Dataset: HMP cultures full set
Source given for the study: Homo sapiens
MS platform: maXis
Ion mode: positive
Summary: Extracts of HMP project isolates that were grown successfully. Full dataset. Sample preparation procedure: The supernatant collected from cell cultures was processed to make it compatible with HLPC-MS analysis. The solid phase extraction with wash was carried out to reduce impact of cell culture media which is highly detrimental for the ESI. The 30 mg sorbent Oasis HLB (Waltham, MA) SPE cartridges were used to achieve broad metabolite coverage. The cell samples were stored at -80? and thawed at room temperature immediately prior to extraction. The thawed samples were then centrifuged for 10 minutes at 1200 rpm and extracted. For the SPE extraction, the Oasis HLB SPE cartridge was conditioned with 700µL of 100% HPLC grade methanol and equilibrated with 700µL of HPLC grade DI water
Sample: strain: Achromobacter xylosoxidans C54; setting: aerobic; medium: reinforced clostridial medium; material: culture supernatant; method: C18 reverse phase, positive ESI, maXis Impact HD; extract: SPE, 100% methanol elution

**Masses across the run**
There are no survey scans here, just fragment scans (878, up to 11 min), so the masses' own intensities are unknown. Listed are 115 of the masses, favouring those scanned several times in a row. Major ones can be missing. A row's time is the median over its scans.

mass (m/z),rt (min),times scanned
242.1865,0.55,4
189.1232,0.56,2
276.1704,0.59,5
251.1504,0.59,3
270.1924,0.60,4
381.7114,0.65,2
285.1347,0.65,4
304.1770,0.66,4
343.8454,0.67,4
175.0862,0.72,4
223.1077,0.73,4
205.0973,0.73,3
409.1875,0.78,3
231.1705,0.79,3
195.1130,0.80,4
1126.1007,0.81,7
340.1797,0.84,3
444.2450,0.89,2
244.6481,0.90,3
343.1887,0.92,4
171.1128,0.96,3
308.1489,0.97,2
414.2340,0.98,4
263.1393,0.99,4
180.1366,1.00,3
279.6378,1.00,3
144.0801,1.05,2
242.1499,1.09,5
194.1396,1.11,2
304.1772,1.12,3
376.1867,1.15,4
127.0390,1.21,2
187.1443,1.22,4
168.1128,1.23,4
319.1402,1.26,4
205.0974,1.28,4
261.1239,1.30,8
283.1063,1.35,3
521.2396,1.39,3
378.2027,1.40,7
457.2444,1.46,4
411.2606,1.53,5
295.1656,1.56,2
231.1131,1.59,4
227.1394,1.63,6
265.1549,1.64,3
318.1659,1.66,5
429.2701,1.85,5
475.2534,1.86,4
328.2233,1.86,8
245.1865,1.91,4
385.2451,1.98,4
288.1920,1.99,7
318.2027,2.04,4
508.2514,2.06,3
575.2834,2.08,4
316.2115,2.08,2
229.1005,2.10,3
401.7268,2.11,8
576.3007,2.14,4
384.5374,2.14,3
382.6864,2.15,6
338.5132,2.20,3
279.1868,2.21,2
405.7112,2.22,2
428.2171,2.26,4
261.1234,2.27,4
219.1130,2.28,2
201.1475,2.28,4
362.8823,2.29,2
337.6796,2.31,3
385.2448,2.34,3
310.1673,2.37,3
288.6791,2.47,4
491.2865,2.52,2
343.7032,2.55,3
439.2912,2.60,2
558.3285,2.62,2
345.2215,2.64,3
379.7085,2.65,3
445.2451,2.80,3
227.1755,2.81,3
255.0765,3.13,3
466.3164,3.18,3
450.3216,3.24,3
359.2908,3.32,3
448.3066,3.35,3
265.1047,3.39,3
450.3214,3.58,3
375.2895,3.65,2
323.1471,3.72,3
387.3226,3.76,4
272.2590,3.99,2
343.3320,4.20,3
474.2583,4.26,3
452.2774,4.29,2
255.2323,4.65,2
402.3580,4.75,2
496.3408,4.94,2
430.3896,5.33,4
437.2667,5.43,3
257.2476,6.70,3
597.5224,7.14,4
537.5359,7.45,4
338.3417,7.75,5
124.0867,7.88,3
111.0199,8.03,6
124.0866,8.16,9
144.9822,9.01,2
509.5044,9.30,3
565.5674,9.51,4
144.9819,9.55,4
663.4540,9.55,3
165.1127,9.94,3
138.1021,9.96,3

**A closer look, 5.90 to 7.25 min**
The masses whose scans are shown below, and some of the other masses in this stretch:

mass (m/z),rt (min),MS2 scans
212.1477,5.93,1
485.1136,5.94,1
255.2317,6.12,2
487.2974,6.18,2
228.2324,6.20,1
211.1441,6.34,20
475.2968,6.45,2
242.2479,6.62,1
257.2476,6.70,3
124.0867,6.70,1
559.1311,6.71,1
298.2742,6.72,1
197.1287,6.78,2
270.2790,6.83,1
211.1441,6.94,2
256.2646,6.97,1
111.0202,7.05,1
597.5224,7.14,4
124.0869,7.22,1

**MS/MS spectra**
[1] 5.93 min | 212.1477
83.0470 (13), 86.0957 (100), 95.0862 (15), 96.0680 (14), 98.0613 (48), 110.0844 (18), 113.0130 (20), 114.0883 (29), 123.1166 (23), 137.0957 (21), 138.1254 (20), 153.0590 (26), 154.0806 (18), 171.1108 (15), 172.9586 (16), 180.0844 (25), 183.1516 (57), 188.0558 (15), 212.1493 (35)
Tentative composition C11H19N2O2+. The selected precursor is its M+1 isotope peak.

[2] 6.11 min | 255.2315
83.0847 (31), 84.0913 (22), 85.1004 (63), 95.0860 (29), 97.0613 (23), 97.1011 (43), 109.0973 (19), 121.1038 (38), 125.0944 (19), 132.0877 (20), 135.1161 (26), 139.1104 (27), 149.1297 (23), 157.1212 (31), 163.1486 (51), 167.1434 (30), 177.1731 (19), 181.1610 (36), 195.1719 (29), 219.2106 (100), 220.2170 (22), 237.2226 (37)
The ion is C16H31O2+.
Fragment ions: 83.0847 C6H11+; 85.1004 C6H13+; 95.0860 C7H11+; 97.1011 C7H13+; 135.1161 C10H15+; 139.1104 C9H15O+; 157.1212 C9H17O2+ (C7H14 lost); 167.1434 C11H19O+ (C5H12O lost); 219.2106 C16H27+ (2 H2O lost); 237.2226 C16H29O+ (H2O lost)

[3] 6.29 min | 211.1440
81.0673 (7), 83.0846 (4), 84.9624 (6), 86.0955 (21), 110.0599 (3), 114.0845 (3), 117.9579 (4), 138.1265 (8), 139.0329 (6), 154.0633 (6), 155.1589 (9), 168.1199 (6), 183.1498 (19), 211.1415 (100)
Neutral losses: CO to 183.1498. Small ions: 86.0955 C5H12N+, 83.0846 C6H11+. Possible markers: 86.0955 (leucine or isoleucine immonium).

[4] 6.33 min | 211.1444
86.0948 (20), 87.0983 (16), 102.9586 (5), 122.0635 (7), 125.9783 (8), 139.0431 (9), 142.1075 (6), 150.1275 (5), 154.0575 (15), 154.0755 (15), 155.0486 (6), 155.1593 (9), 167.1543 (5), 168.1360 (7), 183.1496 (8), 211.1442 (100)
Ion C11H19N2O2+, likely [M+H]+ of C11H18N2O2; structure open.

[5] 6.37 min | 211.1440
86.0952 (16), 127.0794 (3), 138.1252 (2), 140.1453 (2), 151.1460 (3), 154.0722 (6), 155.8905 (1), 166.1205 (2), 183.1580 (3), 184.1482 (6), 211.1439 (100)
Ion C11H19N2O2+, likely [M+H]+ of C11H18N2O2; structure open.

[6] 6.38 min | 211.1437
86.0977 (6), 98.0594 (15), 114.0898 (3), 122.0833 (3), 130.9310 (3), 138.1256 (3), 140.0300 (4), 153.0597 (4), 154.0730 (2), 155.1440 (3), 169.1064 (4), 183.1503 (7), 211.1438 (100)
Tentatively Cyclo(proline-leucine), CC(C)CC1NC(=O)C2CCCN2C1=O or a related isomer (C11H18N2O2, [M+H]+). Likely class: Carboxylic acids and derivatives.
Fragment ions: 98.0594 C5H8NO+; 122.0833 C7H10N2+•; 154.0730 C7H10N2O2+•; 155.1440 C10H19O+ (CN2O lost); 183.1503 C10H19N2O+ (CO lost); 211.1438 C11H19N2O2+ precursor
Ranked candidates for C11H18N2O2 [M+H]+: Cyclo(proline-leucine), CC(C)CC1NC(=O)C2CCCN2C1=O (0.39); CCCCC1NC(=O)C2CCCN2C1=O (0.16); other (0.45)

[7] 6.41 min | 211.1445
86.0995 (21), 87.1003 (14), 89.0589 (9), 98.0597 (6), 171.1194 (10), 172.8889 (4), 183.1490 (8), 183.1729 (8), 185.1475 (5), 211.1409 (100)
Neutral losses: CO to 183.1490. Small ions: 89.0589 C4H9O2+. Possible markers: 89.0589 (polyethylene glycol unit).

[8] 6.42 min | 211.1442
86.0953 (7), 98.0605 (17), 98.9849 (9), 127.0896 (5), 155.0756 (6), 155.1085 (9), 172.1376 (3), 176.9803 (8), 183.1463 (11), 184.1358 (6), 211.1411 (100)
Small ions: 98.0605 C5H8NO+, 86.0953 C5H12N+. Possible markers: 86.0953 (leucine or isoleucine immonium).

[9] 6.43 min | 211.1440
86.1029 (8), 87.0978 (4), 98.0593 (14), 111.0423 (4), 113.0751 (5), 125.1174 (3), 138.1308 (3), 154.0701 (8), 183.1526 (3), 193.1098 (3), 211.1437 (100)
Tentatively Cyclo(proline-leucine), CC(C)CC1NC(=O)C2CCCN2C1=O or a related isomer (C11H18N2O2, [M+H]+).

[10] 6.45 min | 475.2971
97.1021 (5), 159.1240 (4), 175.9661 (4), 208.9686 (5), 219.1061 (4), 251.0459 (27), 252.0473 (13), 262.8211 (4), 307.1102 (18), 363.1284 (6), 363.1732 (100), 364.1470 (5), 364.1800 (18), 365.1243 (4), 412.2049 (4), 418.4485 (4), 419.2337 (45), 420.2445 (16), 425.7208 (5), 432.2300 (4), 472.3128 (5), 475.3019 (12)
Tentatively bis(2,4-ditert-butylphenyl) hydrogen phosphate, CC(C)(C)c1ccc(OP(=O)(O)Oc2ccc(C(C)(C)C)cc2C(C)(C)C)c(C(C)(C)C)c1 (C28H43O4P, [M+H]+).
Fragment ions: 97.1021 C7H13+; 251.0459 C12H12O4P+; 307.1102 C16H20O4P+; 363.1732 C20H28O4P+; 364.1800 C20H29O4P+•; 419.2337 C24H36O4P+ (C4H8 lost); 420.2445 C24H37O4P+•; 475.3019 C28H44O4P+ precursor
Ranked candidates for C28H43O4P [M+H]+: bis(2,4-ditert-butylphenyl) hydrogen phosphate, CC(C)(C)c1ccc(OP(=O)(O)Oc2ccc(C(C)(C)C)cc2C(C)(C)C)c(C(C)(C)C)c1 (0.52); bis(3,5-ditert-butylphenyl) hydrogen phosphate, CC(C)(C)c1cc(OP(=O)(O)Oc2cc(C(C)(C)C)cc(C(C)(C)C)c2)cc(C(C)(C)C)c1 (0.04); other (0.44)

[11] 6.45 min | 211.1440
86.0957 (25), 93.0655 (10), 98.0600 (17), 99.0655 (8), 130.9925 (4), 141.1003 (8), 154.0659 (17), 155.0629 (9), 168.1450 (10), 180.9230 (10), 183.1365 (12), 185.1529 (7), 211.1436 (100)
Ion C11H19N2O2+, likely [M+H]+ of C11H18N2O2; structure open.

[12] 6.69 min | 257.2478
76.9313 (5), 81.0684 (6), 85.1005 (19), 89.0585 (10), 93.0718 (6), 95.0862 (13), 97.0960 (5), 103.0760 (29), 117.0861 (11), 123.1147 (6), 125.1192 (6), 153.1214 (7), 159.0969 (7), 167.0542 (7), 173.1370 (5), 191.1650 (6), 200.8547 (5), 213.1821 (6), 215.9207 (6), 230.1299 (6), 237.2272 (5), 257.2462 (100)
Ion C16H33O2+, likely [M+H]+ of C16H32O2; structure open.

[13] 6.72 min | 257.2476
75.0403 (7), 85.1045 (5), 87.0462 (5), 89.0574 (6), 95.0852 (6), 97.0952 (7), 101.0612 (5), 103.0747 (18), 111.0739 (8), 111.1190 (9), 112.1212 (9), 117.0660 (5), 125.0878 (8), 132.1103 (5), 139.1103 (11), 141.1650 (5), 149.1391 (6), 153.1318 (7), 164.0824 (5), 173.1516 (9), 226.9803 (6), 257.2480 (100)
The ion is C16H33O2+.

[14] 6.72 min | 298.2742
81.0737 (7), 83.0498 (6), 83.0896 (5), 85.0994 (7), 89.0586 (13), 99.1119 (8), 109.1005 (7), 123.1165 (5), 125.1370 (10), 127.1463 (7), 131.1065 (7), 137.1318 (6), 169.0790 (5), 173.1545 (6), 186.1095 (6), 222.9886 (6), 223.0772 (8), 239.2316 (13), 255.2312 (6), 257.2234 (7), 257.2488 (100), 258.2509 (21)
The ion is C18H36NO2+.
Fragment ions: 83.0498 C5H7O+; 109.1005 C8H13+; 123.1165 C9H15+; 131.1065 C7H15O2+; 137.1318 C10H17+; 173.1545 C10H21O2+; 255.2312 C16H31O2+ (C2H5N lost); 257.2488 C16H33O2+ (C2H3N lost)

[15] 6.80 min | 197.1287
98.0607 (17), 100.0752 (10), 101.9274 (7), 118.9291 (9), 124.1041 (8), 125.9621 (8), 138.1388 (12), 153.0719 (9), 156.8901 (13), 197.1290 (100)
Tentative composition C10H17N2O2+.

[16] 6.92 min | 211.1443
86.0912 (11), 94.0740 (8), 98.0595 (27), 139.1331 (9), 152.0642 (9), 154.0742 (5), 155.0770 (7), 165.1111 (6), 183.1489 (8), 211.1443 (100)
Tentatively Cyclo(proline-leucine), CC(C)CC1NC(=O)C2CCCN2C1=O or a related isomer (C11H18N2O2, [M+H]+).

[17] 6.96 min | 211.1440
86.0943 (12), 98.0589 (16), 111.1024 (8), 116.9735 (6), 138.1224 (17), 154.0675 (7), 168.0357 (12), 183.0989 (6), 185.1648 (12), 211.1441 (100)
Ion C11H19N2O2+, likely [M+H]+ of C11H18N2O2; structure open.

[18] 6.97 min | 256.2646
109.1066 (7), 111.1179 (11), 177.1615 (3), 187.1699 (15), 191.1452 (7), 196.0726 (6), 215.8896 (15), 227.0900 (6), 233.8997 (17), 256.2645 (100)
The ion is C16H34NO+. A better scan would help confirm this.

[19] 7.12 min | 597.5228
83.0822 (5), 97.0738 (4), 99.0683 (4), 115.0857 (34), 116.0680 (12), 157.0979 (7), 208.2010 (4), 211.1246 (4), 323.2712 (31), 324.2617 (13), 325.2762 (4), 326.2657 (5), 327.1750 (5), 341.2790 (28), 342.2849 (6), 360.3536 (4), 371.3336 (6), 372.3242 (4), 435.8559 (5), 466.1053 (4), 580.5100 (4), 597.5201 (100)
Tentative composition C35H69N2O5+. A better scan would help confirm this.
Fragment ions: 115.0857 C5H11N2O+; 157.0979 C7H13N2O2+; 341.2790 C19H37N2O3+; 597.5201 C35H69N2O5+ precursor
Ranked candidates for C35H68N2O5 [M+H]+: CCCCCCCCCCCCCCCC(=O)OC(CCCCCC)CCCCCCC(=O)NC(CCCN)C(=O)O (0.28); other (0.72)

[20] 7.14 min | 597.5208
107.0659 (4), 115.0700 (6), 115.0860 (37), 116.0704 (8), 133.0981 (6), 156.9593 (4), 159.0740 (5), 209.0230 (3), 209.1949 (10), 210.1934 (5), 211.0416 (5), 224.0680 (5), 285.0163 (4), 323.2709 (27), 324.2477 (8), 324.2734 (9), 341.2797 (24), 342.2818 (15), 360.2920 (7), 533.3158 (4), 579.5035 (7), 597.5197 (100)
Tentative composition C35H69N2O5+. Likely class: Carboxylic acids and derivatives.
Fragment ions: 115.0860 C5H11N2O+; 116.0704 C5H10NO2+; 133.0981 C5H13N2O2+; 341.2797 C19H37N2O3+; 597.5197 C35H69N2O5+ precursor
Ranked candidates for C35H68N2O5 [M+H]+: CCCCCCCCCCCCCCCC(=O)OC(CCCCCC)CCCCCCC(=O)NC(CCCN)C(=O)O (0.38); 5-amino-2-(9-undecanoyloxynonadecanoylamino)pentanoic acid, CCCCCCCCCCC(=O)OC(CCCCCCCCCC)CCCCCCCC(=O)NC(CCCN)C(=O)O (0.03); other (0.59)

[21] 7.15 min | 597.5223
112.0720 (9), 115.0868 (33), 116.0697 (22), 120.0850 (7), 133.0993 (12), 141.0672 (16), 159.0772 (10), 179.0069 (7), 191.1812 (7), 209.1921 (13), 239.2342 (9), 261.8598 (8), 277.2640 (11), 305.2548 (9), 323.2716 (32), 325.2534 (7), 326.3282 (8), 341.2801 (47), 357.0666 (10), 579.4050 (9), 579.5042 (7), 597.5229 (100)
Tentative composition C35H69N2O5+. A better scan would help confirm this.

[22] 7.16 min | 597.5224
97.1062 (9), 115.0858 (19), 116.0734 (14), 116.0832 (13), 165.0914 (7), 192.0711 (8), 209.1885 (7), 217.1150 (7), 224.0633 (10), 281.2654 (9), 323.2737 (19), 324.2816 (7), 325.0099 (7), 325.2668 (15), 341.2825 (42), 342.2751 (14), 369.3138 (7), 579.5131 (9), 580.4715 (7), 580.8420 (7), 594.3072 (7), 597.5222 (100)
Tentative composition C35H69N2O5+. A better scan would help confirm this.

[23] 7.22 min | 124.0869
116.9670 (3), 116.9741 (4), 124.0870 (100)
Tentative composition C6H10N3+. A better scan would help confirm this.

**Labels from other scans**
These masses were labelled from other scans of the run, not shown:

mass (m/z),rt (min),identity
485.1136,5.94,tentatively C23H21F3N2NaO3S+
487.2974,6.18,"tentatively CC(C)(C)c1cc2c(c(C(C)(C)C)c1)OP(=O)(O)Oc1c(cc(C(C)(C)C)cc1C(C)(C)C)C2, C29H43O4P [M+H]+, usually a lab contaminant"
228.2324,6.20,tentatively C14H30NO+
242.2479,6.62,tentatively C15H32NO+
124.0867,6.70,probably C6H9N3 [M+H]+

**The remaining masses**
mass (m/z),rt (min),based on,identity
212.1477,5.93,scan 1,perhaps an isotope peak of C11H19N2O2+
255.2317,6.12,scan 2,C16H31O2+
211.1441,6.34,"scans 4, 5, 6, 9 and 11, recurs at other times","tentatively Cyclo(proline-leucine) or an isomer, C11H18N2O2 [M+H]+ (perhaps background, or a peak's tail)"
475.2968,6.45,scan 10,"tentatively bis(2,4-ditert-butylphenyl) hydrogen phosphate, C28H43O4P [M+H]+, usually a lab contaminant"
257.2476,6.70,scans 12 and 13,probably C16H32O2 [M+H]+
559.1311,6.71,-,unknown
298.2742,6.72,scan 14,C18H36NO2+
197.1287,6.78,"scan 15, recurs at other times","tentatively C10H17N2O2+ (perhaps background, or a peak's tail)"
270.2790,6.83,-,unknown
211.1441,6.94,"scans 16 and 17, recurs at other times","tentatively Cyclo(proline-leucine) or an isomer, C11H18N2O2 [M+H]+ (perhaps background, or a peak's tail)"
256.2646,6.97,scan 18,probably C16H34NO+
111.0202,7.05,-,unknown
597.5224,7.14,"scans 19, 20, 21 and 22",tentatively C35H69N2O5+
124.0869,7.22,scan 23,tentatively C6H10N3+